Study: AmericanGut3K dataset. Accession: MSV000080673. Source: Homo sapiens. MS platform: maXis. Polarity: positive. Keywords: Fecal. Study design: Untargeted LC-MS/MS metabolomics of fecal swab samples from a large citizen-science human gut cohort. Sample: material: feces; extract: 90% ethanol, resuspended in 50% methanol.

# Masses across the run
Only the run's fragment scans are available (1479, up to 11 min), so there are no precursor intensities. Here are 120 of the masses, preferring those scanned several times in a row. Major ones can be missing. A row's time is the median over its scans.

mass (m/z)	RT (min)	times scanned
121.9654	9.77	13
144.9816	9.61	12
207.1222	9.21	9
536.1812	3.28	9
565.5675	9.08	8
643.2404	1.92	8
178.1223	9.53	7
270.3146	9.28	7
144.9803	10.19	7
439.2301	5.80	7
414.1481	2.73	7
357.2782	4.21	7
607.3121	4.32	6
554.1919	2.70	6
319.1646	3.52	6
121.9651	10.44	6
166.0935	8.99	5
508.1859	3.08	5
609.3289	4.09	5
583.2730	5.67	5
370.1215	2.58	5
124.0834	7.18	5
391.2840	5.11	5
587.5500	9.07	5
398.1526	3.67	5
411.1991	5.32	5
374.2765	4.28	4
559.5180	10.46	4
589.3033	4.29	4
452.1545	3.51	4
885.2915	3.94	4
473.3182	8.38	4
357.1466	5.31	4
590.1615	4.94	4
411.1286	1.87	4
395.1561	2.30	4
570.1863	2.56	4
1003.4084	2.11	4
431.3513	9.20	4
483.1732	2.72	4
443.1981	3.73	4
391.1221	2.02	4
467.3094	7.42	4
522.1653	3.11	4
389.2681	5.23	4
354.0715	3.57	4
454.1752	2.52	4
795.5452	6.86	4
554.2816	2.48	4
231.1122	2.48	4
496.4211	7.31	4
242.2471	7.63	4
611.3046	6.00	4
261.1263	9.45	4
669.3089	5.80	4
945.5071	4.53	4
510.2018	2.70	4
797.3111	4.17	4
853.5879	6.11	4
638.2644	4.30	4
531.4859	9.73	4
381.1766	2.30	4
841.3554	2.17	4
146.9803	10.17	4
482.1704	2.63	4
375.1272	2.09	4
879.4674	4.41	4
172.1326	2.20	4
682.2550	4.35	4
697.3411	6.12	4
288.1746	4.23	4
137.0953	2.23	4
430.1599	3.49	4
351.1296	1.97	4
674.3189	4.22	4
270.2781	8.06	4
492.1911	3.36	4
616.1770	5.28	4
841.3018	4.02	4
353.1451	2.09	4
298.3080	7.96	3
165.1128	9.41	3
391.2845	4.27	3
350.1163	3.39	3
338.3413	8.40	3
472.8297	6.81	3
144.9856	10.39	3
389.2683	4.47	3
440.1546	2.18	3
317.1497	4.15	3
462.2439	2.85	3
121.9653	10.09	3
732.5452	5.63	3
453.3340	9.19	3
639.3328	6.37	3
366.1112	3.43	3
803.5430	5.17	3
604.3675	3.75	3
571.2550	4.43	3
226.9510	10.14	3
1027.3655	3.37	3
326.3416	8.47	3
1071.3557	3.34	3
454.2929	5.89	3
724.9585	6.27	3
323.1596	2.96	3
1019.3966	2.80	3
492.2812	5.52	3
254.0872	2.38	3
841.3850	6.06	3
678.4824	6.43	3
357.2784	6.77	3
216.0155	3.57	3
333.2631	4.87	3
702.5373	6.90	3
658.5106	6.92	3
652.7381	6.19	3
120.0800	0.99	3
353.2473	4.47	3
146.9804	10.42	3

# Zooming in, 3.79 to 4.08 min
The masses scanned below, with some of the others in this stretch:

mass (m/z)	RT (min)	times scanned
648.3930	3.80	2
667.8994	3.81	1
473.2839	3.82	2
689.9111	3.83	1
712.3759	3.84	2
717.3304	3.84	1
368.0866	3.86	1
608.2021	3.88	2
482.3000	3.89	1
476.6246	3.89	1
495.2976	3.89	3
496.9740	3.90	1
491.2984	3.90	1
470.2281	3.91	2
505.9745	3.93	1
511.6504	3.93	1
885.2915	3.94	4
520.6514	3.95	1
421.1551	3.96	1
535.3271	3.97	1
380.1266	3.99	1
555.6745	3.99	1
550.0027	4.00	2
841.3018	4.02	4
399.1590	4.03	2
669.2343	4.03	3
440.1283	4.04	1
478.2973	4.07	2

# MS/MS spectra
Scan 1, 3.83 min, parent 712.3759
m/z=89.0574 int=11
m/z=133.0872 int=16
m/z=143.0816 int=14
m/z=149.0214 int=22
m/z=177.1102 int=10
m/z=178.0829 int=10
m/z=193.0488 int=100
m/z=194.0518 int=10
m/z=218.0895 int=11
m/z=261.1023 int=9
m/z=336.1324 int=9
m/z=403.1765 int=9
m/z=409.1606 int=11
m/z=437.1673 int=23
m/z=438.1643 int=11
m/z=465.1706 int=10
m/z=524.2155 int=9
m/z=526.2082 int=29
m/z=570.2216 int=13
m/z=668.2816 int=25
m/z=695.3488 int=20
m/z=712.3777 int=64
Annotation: Tentative composition C32H58NO16+. This scan alone may not settle the call.

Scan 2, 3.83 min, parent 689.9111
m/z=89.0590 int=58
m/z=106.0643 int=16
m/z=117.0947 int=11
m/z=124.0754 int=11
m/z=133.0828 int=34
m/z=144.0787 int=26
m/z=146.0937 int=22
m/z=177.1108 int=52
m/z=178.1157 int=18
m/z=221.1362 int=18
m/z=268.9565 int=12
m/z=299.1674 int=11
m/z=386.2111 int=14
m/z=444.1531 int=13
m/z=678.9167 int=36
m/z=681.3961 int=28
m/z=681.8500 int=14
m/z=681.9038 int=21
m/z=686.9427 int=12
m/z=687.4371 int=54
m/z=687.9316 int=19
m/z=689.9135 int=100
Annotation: Fragments with one fitting formula: 106.0643 C7H8N+, 89.0590 C4H9O2+. Commonly read as 89.0590 (polyethylene glycol unit), though other structures fit.

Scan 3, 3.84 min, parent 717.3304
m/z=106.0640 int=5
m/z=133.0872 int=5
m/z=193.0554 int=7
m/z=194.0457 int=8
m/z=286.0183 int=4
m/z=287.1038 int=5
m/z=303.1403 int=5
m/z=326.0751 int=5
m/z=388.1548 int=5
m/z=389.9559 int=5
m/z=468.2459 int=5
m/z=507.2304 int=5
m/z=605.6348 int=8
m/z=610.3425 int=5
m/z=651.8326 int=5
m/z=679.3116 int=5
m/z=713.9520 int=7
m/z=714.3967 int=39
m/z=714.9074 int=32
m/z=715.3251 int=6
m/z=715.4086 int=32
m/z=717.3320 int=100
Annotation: Tentative composition C32H54NaO16+. Another ion of the same compound would help confirm this. Much of the strong signal is not assigned to this ion.

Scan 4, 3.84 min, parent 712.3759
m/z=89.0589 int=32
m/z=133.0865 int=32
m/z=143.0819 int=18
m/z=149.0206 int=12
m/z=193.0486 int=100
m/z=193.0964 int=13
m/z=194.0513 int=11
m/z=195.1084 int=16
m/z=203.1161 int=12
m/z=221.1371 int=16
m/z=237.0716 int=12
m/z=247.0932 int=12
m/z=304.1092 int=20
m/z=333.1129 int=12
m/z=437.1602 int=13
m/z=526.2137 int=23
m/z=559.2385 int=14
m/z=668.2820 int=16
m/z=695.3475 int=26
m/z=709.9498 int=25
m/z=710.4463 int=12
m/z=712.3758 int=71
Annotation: Tentative composition C32H58NO16+. This scan alone may not settle the call. (p = 0.76).
Peak formulas, by exact mass:
712.3758 = C32H58NO16+ precursor
695.3475 = C32H55O16+ loss of NH3
526.2137 = C21H36NO14+ loss of C11H22O2
333.1129 = C21H17O4+
304.1092 = C20H16O3+•
221.1371 = C10H21O5+
193.0486 = C10H9O4+
133.0865 = C6H13O3+
89.0589 = C4H9O2+

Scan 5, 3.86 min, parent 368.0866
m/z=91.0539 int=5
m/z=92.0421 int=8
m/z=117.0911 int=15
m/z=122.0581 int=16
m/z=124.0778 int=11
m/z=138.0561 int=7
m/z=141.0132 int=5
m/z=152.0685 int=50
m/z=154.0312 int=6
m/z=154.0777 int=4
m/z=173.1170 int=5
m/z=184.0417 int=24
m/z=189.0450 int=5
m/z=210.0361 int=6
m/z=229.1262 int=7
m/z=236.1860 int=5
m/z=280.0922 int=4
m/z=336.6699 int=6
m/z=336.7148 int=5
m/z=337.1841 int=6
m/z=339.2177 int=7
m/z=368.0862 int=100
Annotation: Tentative composition C16H16F2N3O3S+.

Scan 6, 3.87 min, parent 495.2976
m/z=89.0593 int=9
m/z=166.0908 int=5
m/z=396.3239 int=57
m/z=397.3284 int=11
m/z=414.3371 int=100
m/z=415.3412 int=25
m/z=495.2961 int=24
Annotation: Tentative composition C28H39N4O4+. The call may need more than this one scan. Much of the strong signal is not assigned to this ion.

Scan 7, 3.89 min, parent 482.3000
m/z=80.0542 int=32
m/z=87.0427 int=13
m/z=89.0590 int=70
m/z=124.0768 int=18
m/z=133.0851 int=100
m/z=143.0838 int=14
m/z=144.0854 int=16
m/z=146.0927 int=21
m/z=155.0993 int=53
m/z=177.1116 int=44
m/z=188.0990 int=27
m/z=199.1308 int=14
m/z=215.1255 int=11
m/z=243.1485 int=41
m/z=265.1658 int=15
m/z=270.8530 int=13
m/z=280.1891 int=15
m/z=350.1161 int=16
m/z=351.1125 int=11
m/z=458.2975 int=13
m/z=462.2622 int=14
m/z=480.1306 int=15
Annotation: Fragments with one fitting formula: 89.0590 C4H9O2+. Commonly read as 89.0590 (polyethylene glycol unit), though other structures fit.

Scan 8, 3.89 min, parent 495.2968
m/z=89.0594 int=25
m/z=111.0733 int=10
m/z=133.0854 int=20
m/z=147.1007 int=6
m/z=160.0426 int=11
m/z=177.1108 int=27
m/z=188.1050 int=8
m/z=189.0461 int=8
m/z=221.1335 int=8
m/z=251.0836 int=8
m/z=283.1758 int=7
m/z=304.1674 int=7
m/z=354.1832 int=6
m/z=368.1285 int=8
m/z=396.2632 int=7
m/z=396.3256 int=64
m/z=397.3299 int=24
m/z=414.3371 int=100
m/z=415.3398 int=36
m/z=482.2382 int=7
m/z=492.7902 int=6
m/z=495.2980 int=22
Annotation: Tentative composition C28H39N4O4+. The call may need more than this one scan. Much of the strong signal is not assigned to this ion.

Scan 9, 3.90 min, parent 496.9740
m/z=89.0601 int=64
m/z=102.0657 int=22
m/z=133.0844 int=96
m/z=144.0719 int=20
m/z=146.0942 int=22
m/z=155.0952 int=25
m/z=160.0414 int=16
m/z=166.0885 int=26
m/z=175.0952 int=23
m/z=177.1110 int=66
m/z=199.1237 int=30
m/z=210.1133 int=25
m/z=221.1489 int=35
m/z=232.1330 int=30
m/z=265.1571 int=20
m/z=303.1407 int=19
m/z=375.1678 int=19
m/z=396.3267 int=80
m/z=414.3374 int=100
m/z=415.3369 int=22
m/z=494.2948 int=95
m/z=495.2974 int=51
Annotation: Fragments with one fitting formula: 102.0657 C3H8N3O+, 89.0601 C4H9O2+. Commonly read as 89.0601 (polyethylene glycol unit), though other structures fit.

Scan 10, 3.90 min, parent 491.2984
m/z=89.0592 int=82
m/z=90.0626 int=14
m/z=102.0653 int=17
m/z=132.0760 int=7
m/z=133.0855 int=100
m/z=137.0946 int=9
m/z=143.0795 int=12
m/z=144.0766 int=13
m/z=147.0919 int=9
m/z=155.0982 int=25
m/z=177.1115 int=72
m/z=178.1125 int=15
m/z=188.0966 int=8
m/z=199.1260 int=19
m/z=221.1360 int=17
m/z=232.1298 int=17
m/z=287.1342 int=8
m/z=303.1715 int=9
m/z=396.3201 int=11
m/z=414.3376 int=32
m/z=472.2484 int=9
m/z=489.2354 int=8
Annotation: Tentative composition C28H43O7+. This scan alone may not settle the call. (p = 0.74)

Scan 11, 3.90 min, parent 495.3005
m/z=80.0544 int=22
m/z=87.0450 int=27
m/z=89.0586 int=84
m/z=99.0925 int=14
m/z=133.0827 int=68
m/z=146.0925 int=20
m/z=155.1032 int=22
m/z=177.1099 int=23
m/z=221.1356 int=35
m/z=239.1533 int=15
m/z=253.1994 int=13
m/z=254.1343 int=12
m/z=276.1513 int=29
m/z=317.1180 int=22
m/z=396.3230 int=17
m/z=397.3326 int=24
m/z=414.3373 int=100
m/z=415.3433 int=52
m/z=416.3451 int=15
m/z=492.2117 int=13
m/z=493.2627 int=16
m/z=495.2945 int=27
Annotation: Precursor loses SO3 to 415.3433. Fragments with one fitting formula: 89.0586 C4H9O2+. Commonly read as 89.0586 (polyethylene glycol unit), though other structures fit.

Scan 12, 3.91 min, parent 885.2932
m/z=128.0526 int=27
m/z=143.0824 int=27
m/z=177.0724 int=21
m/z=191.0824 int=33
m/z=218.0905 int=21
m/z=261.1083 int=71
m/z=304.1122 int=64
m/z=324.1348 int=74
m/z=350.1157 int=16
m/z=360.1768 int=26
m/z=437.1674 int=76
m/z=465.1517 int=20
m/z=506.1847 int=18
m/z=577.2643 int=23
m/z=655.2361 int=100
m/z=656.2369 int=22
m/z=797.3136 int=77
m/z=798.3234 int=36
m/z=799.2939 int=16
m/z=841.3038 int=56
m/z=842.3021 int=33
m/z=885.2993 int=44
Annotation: Precursor loses CO2 to 841.3038, C3H2O3 to 799.2939.

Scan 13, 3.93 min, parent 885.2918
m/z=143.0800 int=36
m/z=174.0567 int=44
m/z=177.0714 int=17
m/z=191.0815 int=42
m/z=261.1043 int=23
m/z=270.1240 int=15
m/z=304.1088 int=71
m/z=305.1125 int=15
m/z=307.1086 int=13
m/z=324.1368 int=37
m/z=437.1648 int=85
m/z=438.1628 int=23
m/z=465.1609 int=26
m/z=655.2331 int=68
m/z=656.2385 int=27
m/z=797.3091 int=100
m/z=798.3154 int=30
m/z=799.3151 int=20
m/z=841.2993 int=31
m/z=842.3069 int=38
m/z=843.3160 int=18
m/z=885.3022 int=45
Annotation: Precursor loses CO2 to 841.2993.

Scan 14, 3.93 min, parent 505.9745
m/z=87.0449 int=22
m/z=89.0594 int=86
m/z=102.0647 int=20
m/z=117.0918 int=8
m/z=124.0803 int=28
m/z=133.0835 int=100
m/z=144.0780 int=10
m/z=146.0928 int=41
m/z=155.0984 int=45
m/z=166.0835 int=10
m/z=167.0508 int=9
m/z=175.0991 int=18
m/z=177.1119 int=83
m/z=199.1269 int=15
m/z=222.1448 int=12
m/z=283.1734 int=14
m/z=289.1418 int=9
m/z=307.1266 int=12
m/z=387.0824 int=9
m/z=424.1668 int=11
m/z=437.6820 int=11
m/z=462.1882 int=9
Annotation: Fragments with one fitting formula: 117.0918 C6H13O2+, 89.0594 C4H9O2+, 87.0449 C4H7O2+. Commonly read as 89.0594 (polyethylene glycol unit), though other structures fit.

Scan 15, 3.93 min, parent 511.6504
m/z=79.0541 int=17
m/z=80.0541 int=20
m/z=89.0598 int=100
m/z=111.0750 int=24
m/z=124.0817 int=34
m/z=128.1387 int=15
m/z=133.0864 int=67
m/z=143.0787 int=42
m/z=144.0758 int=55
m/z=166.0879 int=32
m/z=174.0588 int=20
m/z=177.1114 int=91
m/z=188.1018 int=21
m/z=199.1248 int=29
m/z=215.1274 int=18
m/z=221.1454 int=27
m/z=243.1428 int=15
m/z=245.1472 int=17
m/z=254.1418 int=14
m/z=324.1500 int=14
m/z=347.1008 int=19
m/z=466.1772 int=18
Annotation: Fragments with one fitting formula: 144.0758 C5H10N3O2+, 133.0864 C6H13O3+, 89.0598 C4H9O2+, 79.0541 C6H7+. Commonly read as 133.0864 (polyethylene glycol unit), 89.0598 (polyethylene glycol unit), though other structures fit.

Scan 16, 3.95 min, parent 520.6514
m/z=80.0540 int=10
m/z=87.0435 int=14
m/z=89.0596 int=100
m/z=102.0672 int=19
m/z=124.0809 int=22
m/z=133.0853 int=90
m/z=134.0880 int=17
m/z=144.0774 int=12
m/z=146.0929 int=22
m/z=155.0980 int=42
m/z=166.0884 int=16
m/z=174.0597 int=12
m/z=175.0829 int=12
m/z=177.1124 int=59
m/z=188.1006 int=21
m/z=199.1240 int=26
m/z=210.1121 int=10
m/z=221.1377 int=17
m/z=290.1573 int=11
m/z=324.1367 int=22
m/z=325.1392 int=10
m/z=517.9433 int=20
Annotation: Fragments with one fitting formula: 89.0596 C4H9O2+, 87.0435 C4H7O2+. Commonly read as 89.0596 (polyethylene glycol unit), though other structures fit.

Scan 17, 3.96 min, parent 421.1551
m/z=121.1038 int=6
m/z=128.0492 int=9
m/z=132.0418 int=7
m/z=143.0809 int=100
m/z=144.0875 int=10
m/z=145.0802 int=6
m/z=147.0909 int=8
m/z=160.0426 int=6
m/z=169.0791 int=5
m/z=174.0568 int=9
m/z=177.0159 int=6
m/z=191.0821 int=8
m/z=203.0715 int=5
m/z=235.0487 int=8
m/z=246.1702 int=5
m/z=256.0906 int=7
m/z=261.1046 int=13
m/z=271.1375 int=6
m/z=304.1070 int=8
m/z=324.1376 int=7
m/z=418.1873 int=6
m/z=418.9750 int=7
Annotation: Tentative composition C22H22ClN6O+. This scan alone may not settle the call. (p = 0.54).
Peak formulas, by exact mass:
261.1046 = C16H18ClO+ loss of C6H4N6
235.0487 = C9H8ClN6+ loss of C13H14O
147.0909 = C9H11N2+
128.0492 = C9H6N+
Candidates for C22H21ClN6O [M+H]+, with the chance of each:
Losartan Carboxaldehyde, CCCCc1nc(Cl)c(C=O)n1Cc1ccc(-c2ccccc2-c2nn[nH]n2)cc1, p=0.26
something else, p=0.74

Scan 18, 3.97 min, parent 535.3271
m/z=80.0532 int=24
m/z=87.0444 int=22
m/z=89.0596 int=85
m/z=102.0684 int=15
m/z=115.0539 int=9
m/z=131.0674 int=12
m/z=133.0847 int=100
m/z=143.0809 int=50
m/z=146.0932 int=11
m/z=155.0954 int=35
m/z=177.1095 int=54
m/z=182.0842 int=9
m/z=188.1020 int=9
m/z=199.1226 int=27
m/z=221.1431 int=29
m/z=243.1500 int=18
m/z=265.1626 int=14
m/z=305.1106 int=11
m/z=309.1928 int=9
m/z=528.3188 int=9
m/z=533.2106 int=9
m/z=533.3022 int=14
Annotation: Tentative composition C30H47O8+. This scan alone may not settle the call. Much of the strong signal is not assigned to this ion.

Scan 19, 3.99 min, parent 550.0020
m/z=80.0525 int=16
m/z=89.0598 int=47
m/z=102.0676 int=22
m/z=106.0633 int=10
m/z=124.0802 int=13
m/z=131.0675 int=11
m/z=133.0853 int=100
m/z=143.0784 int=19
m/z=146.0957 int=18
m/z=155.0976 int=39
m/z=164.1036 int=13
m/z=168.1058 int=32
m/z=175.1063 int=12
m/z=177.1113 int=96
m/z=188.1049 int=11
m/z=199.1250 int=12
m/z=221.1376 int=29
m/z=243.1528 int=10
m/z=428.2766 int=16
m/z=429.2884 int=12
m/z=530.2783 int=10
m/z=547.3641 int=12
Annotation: Fragments with one fitting formula: 146.0957 C10H12N+, 89.0598 C4H9O2+. Commonly read as 89.0598 (polyethylene glycol unit), though other structures fit.

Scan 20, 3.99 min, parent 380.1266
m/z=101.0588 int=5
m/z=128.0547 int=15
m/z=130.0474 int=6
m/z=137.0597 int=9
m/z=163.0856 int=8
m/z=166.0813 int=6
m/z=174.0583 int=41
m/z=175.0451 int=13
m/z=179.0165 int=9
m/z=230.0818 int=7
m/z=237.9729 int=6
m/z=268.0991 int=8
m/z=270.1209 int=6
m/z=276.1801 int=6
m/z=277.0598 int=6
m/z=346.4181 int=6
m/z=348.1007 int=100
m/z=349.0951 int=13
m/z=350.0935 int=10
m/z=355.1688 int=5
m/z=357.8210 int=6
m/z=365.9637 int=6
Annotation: Precursor loses CH4O to 348.1007. Tentative formulas, best first: C17H22N3O5S+, score 0.28.

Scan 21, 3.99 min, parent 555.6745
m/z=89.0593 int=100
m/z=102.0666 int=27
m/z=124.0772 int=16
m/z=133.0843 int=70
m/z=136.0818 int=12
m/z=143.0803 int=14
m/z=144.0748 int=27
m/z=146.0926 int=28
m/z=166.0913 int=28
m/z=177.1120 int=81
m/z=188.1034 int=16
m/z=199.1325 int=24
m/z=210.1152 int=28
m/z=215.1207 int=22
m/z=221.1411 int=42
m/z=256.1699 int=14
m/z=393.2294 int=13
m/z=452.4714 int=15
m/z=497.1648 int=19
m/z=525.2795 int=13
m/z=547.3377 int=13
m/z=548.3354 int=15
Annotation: Fragments with one fitting formula: 89.0593 C4H9O2+. Commonly read as 89.0593 (polyethylene glycol unit), though other structures fit.

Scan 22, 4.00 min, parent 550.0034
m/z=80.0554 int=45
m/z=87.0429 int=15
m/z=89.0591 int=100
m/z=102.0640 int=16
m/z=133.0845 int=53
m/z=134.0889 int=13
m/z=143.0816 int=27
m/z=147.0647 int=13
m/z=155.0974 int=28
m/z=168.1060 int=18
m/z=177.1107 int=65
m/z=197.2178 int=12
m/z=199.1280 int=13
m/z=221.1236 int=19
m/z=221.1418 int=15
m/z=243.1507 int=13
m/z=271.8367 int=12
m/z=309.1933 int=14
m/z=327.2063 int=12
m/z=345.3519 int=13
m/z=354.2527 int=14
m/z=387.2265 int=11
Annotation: Fragments with one fitting formula: 89.0591 C4H9O2+, 87.0429 C4H7O2+. Commonly read as 89.0591 (polyethylene glycol unit), though other structures fit.

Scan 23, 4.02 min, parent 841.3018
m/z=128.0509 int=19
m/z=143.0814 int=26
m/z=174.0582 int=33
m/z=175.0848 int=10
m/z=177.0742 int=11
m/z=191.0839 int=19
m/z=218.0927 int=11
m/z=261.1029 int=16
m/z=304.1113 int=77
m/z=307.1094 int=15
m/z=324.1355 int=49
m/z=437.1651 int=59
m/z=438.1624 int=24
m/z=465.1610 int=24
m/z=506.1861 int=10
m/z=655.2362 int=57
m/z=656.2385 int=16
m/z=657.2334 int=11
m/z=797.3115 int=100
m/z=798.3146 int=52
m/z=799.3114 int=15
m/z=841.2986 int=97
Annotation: Tentative composition C38H49N8O10S2+. (p = 0.67).
Peak formulas, by exact mass:
841.2986 = C38H49N8O10S2+ precursor
797.3115 = C37H49N8O8S2+ loss of CO2
218.0927 = C11H12N3O2+
175.0848 = C8H9N5+•
174.0582 = C7H12NO2S+
143.0814 = C6H11N2O2+
Candidates for C38H48N8O10S2 [M+H]+, with the chance of each:
CCN1CCN(C(=O)NC(C(=O)NC(C(=O)NC(C(=O)NCC2NC(C(=O)O)C(C)(C)S2)c2ccccc2)C2NC(C(=O)O)C(C)(C)S2)c2ccccc2)C(=O)C1=O (in silico), p=0.15
something else, p=0.85

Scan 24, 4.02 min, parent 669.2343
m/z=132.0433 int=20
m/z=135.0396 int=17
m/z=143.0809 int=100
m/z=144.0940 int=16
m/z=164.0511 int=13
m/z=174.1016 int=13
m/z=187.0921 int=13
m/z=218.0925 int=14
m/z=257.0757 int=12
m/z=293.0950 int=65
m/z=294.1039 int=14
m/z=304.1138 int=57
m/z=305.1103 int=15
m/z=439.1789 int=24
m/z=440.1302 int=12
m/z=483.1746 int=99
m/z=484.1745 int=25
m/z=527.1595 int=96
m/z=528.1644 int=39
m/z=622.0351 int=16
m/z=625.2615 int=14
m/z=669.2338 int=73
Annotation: Fragments with one fitting formula: 174.1016 C10H12N3+, 143.0809 C6H11N2O2+.

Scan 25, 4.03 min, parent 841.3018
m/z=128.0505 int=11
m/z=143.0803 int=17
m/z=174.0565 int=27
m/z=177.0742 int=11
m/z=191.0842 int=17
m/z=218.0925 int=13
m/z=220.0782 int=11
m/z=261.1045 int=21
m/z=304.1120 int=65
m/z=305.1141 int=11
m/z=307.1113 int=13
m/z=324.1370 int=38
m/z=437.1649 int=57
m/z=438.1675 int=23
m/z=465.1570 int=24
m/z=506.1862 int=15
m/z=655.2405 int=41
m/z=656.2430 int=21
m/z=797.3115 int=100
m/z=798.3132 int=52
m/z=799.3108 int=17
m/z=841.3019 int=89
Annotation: Tentative composition C38H49N8O10S2+. (p = 0.67).
Peak formulas, by exact mass:
841.3019 = C38H49N8O10S2+ precursor
797.3115 = C37H49N8O8S2+ loss of CO2
218.0925 = C11H12N3O2+
Candidates for C38H48N8O10S2 [M+H]+, with the chance of each:
CCN1CCN(C(=O)NC(C(=O)NC(C(=O)NC(C(=O)NCC2NC(C(=O)O)C(C)(C)S2)c2ccccc2)C2NC(C(=O)O)C(C)(C)S2)c2ccccc2)C(=O)C1=O (in silico), p=0.15
something else, p=0.85

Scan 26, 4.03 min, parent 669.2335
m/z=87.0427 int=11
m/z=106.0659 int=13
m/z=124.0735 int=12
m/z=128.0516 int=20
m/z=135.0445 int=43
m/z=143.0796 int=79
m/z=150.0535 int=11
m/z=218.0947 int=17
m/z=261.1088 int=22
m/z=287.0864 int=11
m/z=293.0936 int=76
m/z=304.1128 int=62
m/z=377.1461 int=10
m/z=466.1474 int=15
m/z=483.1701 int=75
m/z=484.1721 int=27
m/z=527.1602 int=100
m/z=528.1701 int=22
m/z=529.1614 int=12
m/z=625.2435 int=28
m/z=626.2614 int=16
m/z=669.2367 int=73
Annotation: Precursor loses CO2 to 625.2435. Fragments with one fitting formula: 106.0659 C7H8N+.

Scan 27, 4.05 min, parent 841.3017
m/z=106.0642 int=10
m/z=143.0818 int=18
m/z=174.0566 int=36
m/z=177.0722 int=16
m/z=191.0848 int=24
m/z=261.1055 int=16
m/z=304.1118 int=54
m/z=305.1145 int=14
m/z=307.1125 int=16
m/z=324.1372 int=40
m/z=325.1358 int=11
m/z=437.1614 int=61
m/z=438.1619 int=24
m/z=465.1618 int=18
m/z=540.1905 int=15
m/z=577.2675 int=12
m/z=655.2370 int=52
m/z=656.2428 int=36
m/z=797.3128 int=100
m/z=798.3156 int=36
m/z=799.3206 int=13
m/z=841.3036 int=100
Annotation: Tentative composition C38H49N8O10S2+. (p = 0.67).
Peak formulas, by exact mass:
841.3036 = C38H49N8O10S2+ precursor
797.3128 = C37H49N8O8S2+ loss of CO2
143.0818 = C6H11N2O2+
106.0642 = C7H8N+
Candidates for C38H48N8O10S2 [M+H]+, with the chance of each:
CCN1CCN(C(=O)NC(C(=O)NC(C(=O)NC(C(=O)NCC2NC(C(=O)O)C(C)(C)S2)c2ccccc2)C2NC(C(=O)O)C(C)(C)S2)c2ccccc2)C(=O)C1=O (in silico), p=0.15
something else, p=0.85

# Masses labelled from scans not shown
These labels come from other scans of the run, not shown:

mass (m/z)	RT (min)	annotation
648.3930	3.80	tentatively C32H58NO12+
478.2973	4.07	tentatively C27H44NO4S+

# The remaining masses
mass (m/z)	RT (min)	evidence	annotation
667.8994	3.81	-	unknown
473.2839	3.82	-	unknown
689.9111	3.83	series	probably a PEG-type polymer or detergent, one of a series with steps of C2H4O
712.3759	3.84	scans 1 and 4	tentatively C32H58NO16+
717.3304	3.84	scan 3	tentatively C32H54NaO16+ (the spectrum may be mixed)
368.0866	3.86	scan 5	tentatively C16H16F2N3O3S+
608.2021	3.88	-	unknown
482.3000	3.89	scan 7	unknown
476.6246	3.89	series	probably a PEG-type polymer or detergent, one of a series with steps of C2H4O
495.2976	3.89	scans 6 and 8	tentatively C28H39N4O4+ (the spectrum may be mixed)
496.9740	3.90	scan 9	unknown
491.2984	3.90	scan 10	tentatively C28H43O7+, in a PEG-type series, so probably a contaminant
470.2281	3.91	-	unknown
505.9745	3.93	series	probably a PEG-type polymer or detergent, one of a series with steps of C2H4O
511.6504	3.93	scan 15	unknown
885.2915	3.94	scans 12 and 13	unknown
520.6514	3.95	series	probably a PEG-type polymer or detergent, one of a series with steps of C2H4O
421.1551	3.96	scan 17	tentatively C22H22ClN6O+
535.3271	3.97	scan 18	tentatively C30H47O8+ (the spectrum may be mixed), in a PEG-type series, so probably a contaminant
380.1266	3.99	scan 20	unknown
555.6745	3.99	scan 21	unknown
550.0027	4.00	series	probably a PEG-type polymer or detergent, one of a series with steps of C2H4O
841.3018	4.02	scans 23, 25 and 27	tentatively C38H49N8O10S2+
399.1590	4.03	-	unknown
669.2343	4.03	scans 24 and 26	unknown
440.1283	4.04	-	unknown